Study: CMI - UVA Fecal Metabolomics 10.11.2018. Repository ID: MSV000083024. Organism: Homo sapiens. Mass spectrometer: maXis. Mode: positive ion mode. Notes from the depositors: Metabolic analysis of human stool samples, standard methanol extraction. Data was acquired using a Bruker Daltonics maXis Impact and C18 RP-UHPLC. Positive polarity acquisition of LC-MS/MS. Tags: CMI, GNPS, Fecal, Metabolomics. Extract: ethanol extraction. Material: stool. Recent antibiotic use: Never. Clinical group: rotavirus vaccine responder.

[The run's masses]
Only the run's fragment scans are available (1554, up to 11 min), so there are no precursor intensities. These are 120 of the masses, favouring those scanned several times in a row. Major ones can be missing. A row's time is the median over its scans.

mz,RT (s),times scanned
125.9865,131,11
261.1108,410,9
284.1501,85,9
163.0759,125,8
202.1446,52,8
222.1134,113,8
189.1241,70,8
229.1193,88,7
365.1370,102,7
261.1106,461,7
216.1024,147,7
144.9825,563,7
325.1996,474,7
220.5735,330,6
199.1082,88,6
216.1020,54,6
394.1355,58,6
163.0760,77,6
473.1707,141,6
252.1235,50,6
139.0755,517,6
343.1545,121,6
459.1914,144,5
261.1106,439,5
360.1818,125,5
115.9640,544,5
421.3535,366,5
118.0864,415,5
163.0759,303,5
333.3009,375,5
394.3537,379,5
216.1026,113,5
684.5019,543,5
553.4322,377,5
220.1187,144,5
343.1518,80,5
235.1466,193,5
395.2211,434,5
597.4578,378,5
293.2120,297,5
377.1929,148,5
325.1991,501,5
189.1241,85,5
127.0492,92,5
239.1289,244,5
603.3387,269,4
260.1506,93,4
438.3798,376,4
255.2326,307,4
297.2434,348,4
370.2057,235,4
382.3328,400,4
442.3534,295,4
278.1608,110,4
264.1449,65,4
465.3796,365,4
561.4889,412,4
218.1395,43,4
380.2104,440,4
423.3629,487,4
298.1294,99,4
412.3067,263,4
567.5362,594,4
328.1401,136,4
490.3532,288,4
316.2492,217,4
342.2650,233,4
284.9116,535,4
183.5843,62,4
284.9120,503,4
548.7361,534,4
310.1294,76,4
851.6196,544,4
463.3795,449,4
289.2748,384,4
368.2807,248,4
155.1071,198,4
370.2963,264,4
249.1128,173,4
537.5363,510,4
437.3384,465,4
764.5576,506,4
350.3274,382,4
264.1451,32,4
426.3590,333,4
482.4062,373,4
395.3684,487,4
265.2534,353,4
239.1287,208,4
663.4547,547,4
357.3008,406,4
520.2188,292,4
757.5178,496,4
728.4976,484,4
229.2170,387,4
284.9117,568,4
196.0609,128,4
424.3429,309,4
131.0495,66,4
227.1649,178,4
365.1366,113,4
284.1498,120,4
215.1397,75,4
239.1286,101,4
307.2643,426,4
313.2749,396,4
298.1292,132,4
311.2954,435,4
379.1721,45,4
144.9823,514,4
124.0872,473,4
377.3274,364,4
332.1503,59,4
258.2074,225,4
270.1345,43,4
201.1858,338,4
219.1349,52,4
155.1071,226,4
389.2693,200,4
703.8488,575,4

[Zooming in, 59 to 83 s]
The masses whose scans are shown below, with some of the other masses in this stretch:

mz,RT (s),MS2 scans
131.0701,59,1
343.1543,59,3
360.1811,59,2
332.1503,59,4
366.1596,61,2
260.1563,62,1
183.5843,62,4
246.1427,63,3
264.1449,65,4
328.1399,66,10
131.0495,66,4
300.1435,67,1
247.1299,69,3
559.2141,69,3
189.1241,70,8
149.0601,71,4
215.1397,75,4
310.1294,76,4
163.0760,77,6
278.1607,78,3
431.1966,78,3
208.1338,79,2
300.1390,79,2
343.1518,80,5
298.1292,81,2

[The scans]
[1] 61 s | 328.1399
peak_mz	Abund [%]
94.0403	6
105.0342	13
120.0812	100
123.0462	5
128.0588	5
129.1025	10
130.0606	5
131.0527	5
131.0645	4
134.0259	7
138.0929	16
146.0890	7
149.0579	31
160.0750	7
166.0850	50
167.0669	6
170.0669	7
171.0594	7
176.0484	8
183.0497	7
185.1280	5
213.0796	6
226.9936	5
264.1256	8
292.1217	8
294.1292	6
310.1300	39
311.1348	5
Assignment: Ion formula probably C15H22NO7+.
Peak formulas, by exact mass: m/z 310.1300 C15H20NO6+ (H2O lost) | m/z 183.0497 C5H11O7+ (C10H11N lost) | m/z 170.0669 C4H12NO6+ (C11H10O lost) | m/z 120.0812 C8H10N+ | m/z 105.0342 C7H5O+

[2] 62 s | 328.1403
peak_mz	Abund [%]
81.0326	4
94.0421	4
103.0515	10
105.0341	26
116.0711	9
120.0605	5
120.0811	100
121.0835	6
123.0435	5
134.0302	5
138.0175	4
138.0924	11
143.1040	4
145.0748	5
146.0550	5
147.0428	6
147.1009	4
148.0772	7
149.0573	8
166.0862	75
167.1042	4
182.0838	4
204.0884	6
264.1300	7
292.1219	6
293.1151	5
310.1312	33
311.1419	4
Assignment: Likely formula C15H21NO7 ([M+H]+, ion C15H22NO7+).
Peak formulas, by exact mass: m/z 166.0862 C9H12NO2+ (C6H10O5 lost) | m/z 147.1009 C7H15O3+ (C8H7NO4 lost) | m/z 138.0924 C8H12NO+ (C7H10O6 lost) | m/z 123.0435 C7H7O2+ | m/z 120.0811 C8H10N+ | m/z 116.0711 C5H10NO2+ | m/z 105.0341 C7H5O+

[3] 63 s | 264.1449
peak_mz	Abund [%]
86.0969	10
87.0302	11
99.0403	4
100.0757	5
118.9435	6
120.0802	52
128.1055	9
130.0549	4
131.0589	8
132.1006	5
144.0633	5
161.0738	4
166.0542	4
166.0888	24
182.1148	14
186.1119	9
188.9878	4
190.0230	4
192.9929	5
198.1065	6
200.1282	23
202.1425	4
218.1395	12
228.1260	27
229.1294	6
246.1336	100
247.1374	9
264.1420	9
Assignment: Composition C11H22NO6+; not identified further. This scan alone may not settle the call.
Peak formulas, by exact mass: m/z 264.1420 precursor | m/z 246.1336 C11H20NO5+ (H2O lost) | m/z 218.1395 C10H20NO4+ (CH2O2 lost) | m/z 200.1282 C10H18NO3+ (CH2O2 + H2O lost) | m/z 186.1119 C9H16NO3+ (C2H6O3 lost) | m/z 120.0802 C8H10N+ | m/z 100.0757 C5H10NO+ (C6H12O5 lost) | m/z 86.0969 C5H12N+ (C6H10O6 lost)

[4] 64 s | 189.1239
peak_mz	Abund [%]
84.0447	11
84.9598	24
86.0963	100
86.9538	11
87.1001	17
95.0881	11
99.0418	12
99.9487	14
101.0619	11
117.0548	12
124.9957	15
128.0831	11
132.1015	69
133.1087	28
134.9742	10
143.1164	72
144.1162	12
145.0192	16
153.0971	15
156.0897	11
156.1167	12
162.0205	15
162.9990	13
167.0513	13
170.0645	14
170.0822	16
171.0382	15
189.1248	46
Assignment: Tentatively Gly-Leu, CC(C)CC(NC(=O)CN)C(=O)O or a related isomer (C8H16N2O3, [M+H]+).

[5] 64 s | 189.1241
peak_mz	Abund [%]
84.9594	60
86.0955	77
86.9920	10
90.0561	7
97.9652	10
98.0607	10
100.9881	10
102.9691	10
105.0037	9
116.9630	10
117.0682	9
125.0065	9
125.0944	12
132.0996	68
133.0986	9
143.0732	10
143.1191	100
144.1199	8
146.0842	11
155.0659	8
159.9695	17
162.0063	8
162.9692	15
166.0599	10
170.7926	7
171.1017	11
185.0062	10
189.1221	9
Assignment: Likely formula C8H16N2O3 ([M+H]+, ion C8H17N2O3+). Some main peaks are unassigned, so the spectrum may be mixed.

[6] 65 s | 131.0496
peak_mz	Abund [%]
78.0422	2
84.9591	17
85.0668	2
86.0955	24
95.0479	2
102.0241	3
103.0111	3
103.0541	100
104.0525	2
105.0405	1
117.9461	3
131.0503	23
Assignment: Neutral losses: CO to 103.0541. Low-mass fragments fit 103.0541 C8H7+.

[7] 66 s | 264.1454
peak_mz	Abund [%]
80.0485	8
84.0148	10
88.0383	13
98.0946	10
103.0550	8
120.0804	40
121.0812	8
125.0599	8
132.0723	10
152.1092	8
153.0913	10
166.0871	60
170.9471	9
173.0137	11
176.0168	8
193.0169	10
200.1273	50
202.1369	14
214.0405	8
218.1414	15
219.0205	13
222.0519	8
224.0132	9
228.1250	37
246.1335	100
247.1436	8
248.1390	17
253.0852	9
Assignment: Composition C11H22NO6+; not identified further. This scan alone may not settle the call.
Peak formulas, by exact mass: m/z 246.1335 C11H20NO5+ (H2O lost) | m/z 166.0871 C9H12NO2+ | m/z 153.0913 C9H13O2+ | m/z 125.0599 C7H9O2+ | m/z 120.0804 C8H10N+ | m/z 103.0550 C8H7+

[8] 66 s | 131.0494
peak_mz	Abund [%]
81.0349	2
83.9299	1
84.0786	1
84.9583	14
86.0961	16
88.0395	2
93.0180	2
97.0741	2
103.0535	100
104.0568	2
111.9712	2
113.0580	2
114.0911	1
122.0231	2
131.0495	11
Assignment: Neutral losses: CO to 103.0535.

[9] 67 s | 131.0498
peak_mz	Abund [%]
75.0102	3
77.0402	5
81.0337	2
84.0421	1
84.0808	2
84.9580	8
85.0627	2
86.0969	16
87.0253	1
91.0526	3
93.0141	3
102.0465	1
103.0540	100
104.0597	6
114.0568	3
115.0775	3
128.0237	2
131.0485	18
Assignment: Neutral losses: CO to 103.0540. Low-mass fragments fit 103.0540 C8H7+.

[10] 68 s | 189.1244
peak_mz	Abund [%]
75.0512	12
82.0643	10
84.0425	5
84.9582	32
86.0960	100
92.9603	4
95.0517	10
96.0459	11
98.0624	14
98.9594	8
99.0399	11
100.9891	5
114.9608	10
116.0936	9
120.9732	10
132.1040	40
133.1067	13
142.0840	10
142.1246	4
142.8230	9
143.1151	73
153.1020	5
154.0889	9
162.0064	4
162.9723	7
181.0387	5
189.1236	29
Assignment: Likely formula C8H16N2O3 ([M+H]+, ion C8H17N2O3+).

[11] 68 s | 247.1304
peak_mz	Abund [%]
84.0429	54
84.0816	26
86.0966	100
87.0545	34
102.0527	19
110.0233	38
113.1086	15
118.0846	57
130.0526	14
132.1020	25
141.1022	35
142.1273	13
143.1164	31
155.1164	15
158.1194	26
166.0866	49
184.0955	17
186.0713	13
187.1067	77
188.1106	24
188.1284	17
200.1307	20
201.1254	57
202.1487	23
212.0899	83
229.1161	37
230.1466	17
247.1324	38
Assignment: Composition C10H19N2O5+; not identified further.

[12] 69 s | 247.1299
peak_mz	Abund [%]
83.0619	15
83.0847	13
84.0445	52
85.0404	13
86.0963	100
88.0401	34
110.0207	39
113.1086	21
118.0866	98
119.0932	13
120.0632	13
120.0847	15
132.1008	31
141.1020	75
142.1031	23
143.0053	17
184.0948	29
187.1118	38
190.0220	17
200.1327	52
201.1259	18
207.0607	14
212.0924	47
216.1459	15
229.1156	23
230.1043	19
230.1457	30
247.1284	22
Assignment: Composition C10H19N2O5+; not identified further.

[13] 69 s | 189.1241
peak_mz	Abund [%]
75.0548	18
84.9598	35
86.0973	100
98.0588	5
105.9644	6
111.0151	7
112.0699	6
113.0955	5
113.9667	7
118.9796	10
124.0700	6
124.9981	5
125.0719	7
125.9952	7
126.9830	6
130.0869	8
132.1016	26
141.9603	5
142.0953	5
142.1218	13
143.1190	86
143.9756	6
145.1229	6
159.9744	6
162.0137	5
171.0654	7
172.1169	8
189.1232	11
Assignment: Likely formula C8H16N2O3 ([M+H]+, ion C8H17N2O3+). Likely class: Carboxylic acids and derivatives.
Ranked candidates for C8H16N2O3 [M+H]+: Gly-Ile, CCC(C)C(NC(=O)CN)C(=O)O, p=0.23 | Gly-Leu, CC(C)CC(NC(=O)CN)C(=O)O, p=0.13 | 3-methyl-2-(methylcarbamoylamino)pentanoic acid, CCC(C)C(NC(=O)NC)C(=O)O, p=0.03 | not listed, p=0.61
Peak formulas, by exact mass: m/z 189.1232 precursor | m/z 143.1190 C7H15N2O+ (CH2O2 lost) | m/z 132.1016 C6H14NO2+ (C2H3NO lost) | m/z 130.0869 C6H12NO2+ (C2H5NO lost) | m/z 125.0719 C6H9N2O+ | m/z 113.0955 C7H13O+ (CH4N2O2 lost) | m/z 86.0973 C5H12N+ (C3H5NO3 lost) | m/z 75.0548 C2H7N2O+ (C6H10O2 lost)

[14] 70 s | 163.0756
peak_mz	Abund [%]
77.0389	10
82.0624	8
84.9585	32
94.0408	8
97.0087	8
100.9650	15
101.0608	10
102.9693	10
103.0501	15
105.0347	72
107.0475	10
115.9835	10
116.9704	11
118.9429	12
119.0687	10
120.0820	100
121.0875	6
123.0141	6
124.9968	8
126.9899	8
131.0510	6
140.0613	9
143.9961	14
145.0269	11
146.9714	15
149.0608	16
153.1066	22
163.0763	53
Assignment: Low-mass fragments fit 77.0389 C6H5+.

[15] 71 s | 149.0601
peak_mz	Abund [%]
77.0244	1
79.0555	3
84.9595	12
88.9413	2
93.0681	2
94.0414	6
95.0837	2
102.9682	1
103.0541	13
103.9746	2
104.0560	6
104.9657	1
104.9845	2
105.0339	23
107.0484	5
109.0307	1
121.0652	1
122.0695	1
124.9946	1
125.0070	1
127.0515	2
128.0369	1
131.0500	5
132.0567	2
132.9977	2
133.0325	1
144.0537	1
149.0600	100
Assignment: Likely formula C9H8O2 ([M+H]+, ion C9H9O2+).
Ranked candidates for C9H8O2 [M+H]+: 3-Isochromanone, O=C1Cc2ccccc2CO1, p=0.11 | 6,8a-dihydrochromen-4-one, O=C1C=COC2C=CCC=C12, p=0.10 | not listed, p=0.79
Peak formulas, by exact mass: m/z 149.0600 precursor | m/z 131.0500 C9H7O+ (H2O lost) | m/z 121.0652 C8H9O+ (CO lost) | m/z 107.0484 C7H7O+ (C2H2O lost) | m/z 105.0339 C7H5O+ (C2H4O lost) | m/z 103.0541 C8H7+ (CH2O2 lost) | m/z 94.0414 C6H6O+•

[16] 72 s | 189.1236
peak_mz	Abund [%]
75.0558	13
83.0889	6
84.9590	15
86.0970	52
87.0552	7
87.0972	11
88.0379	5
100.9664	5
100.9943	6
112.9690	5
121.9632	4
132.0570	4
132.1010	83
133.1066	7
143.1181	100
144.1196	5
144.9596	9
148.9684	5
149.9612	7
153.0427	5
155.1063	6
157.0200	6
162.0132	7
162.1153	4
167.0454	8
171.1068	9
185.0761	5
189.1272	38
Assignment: Likely formula C8H16N2O3 ([M+H]+, ion C8H17N2O3+). Likely class: Carboxylic acids and derivatives. This scan alone may not settle the call.
Ranked candidates for C8H16N2O3 [M+H]+: Gly-Ile, CCC(C)C(NC(=O)CN)C(=O)O, p=0.20 | Gly-Leu, CC(C)CC(NC(=O)CN)C(=O)O, p=0.19 | not listed, p=0.61
Peak formulas, by exact mass: m/z 143.1181 C7H15N2O+ (CH2O2 lost) | m/z 87.0552 C3H7N2O+ (C5H10O2 lost) | m/z 86.0970 C5H12N+ (C3H5NO3 lost) | m/z 75.0558 C2H7N2O+ (C6H10O2 lost)

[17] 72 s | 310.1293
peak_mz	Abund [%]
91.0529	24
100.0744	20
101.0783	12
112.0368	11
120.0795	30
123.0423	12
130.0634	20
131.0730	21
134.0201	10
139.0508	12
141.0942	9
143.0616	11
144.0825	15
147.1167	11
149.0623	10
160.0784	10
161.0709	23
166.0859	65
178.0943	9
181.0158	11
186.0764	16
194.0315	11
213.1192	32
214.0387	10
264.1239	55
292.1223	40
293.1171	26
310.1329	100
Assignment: Neutral losses: CH2O2 to 264.1239. Low-mass fragments fit 147.1167 C11H15+, 139.0508 C6H7N2O2+.

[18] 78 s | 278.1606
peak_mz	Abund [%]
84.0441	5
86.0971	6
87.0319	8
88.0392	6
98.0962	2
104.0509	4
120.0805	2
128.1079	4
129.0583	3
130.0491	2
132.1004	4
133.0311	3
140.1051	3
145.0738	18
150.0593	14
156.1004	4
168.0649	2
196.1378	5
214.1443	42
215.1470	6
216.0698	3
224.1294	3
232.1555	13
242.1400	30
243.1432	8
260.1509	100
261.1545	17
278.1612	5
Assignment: Likely formula C12H23NO6 ([M+H]+, ion C12H24NO6+).
Peak formulas, by exact mass: m/z 278.1612 precursor | m/z 260.1509 C12H22NO5+ (H2O lost) | m/z 242.1400 C12H20NO4+ (2 H2O lost) | m/z 232.1555 C11H22NO4+ (CH2O2 lost) | m/z 214.1443 C11H20NO3+ (CH2O2 + H2O lost) | m/z 88.0392 C3H6NO2+ (C9H18O4 lost) | m/z 86.0971 C5H12N+ (C7H12O6 lost) | m/z 84.0441 C4H6NO+ (C8H18O5 lost)

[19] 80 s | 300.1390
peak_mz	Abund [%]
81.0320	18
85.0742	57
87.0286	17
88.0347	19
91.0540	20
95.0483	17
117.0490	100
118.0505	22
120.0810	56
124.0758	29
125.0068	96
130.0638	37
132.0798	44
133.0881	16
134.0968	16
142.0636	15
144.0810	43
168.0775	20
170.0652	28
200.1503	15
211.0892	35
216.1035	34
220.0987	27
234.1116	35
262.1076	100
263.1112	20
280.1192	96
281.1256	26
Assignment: Composition C13H22N3O3S+; not identified further. This scan alone may not settle the call.

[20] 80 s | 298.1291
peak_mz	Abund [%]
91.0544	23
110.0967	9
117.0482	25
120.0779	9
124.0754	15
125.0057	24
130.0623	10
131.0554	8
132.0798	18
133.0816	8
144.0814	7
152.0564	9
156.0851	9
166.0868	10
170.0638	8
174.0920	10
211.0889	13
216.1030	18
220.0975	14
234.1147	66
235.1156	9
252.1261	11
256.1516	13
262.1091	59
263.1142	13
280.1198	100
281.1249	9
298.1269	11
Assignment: Likely formula C14H19NO6 ([M+H]+, ion C14H20NO6+). Likely class: Carboxylic acids and derivatives.
Ranked candidates for C14H19NO6 [M+H]+: O=C(O)C(Cc1ccccc1)NCC1(O)OCC(O)C1O, p=0.22 | O=C(O)C(Cc1ccccc1)NCC(=O)C(O)C(O)CO, p=0.10 | not listed, p=0.68
Peak formulas, by exact mass: m/z 298.1269 precursor | m/z 280.1198 C14H18NO5+ (H2O lost) | m/z 262.1091 C14H16NO4+ (2 H2O lost) | m/z 220.0975 C12H14NO3+ (C2H6O3 lost) | m/z 216.1030 C13H14NO2+ | m/z 174.0920 C11H12NO+ (C3H8O5 lost) | m/z 166.0868 C9H12NO2+ (C5H8O4 lost) | m/z 152.0564 C4H10NO5+ (C10H10O lost) | m/z 144.0814 C10H10N+ (C4H10O6 lost) | m/z 124.0754 C7H10NO+ (C7H10O5 lost) | m/z 110.0967 C7H12N+ (C7H8O6 lost) | m/z 91.0544 C7H7+

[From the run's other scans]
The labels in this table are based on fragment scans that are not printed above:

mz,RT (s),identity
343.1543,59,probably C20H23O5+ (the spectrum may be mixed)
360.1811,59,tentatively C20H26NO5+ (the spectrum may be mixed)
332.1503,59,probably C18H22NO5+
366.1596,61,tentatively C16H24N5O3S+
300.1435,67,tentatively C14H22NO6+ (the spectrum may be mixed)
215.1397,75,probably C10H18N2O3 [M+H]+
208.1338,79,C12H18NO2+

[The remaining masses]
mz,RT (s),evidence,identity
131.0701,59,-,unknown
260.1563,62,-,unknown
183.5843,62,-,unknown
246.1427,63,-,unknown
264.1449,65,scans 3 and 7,probably C11H22NO6+
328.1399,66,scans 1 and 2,probably C15H21NO7 [M+H]+
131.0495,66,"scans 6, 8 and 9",unknown
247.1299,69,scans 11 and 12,probably C10H19N2O5+
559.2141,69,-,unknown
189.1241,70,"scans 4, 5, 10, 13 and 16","tentatively Gly-Leu or an isomer, C8H16N2O3 [M+H]+"
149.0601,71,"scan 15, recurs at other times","probably C9H8O2 [M+H]+ (perhaps background, or a peak's tail)"
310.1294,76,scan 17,unknown
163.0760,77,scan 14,unknown
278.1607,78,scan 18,probably C12H23NO6 [M+H]+
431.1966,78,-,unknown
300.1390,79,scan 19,probably C13H22N3O3S+
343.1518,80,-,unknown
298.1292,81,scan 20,probably C14H19NO6 [M+H]+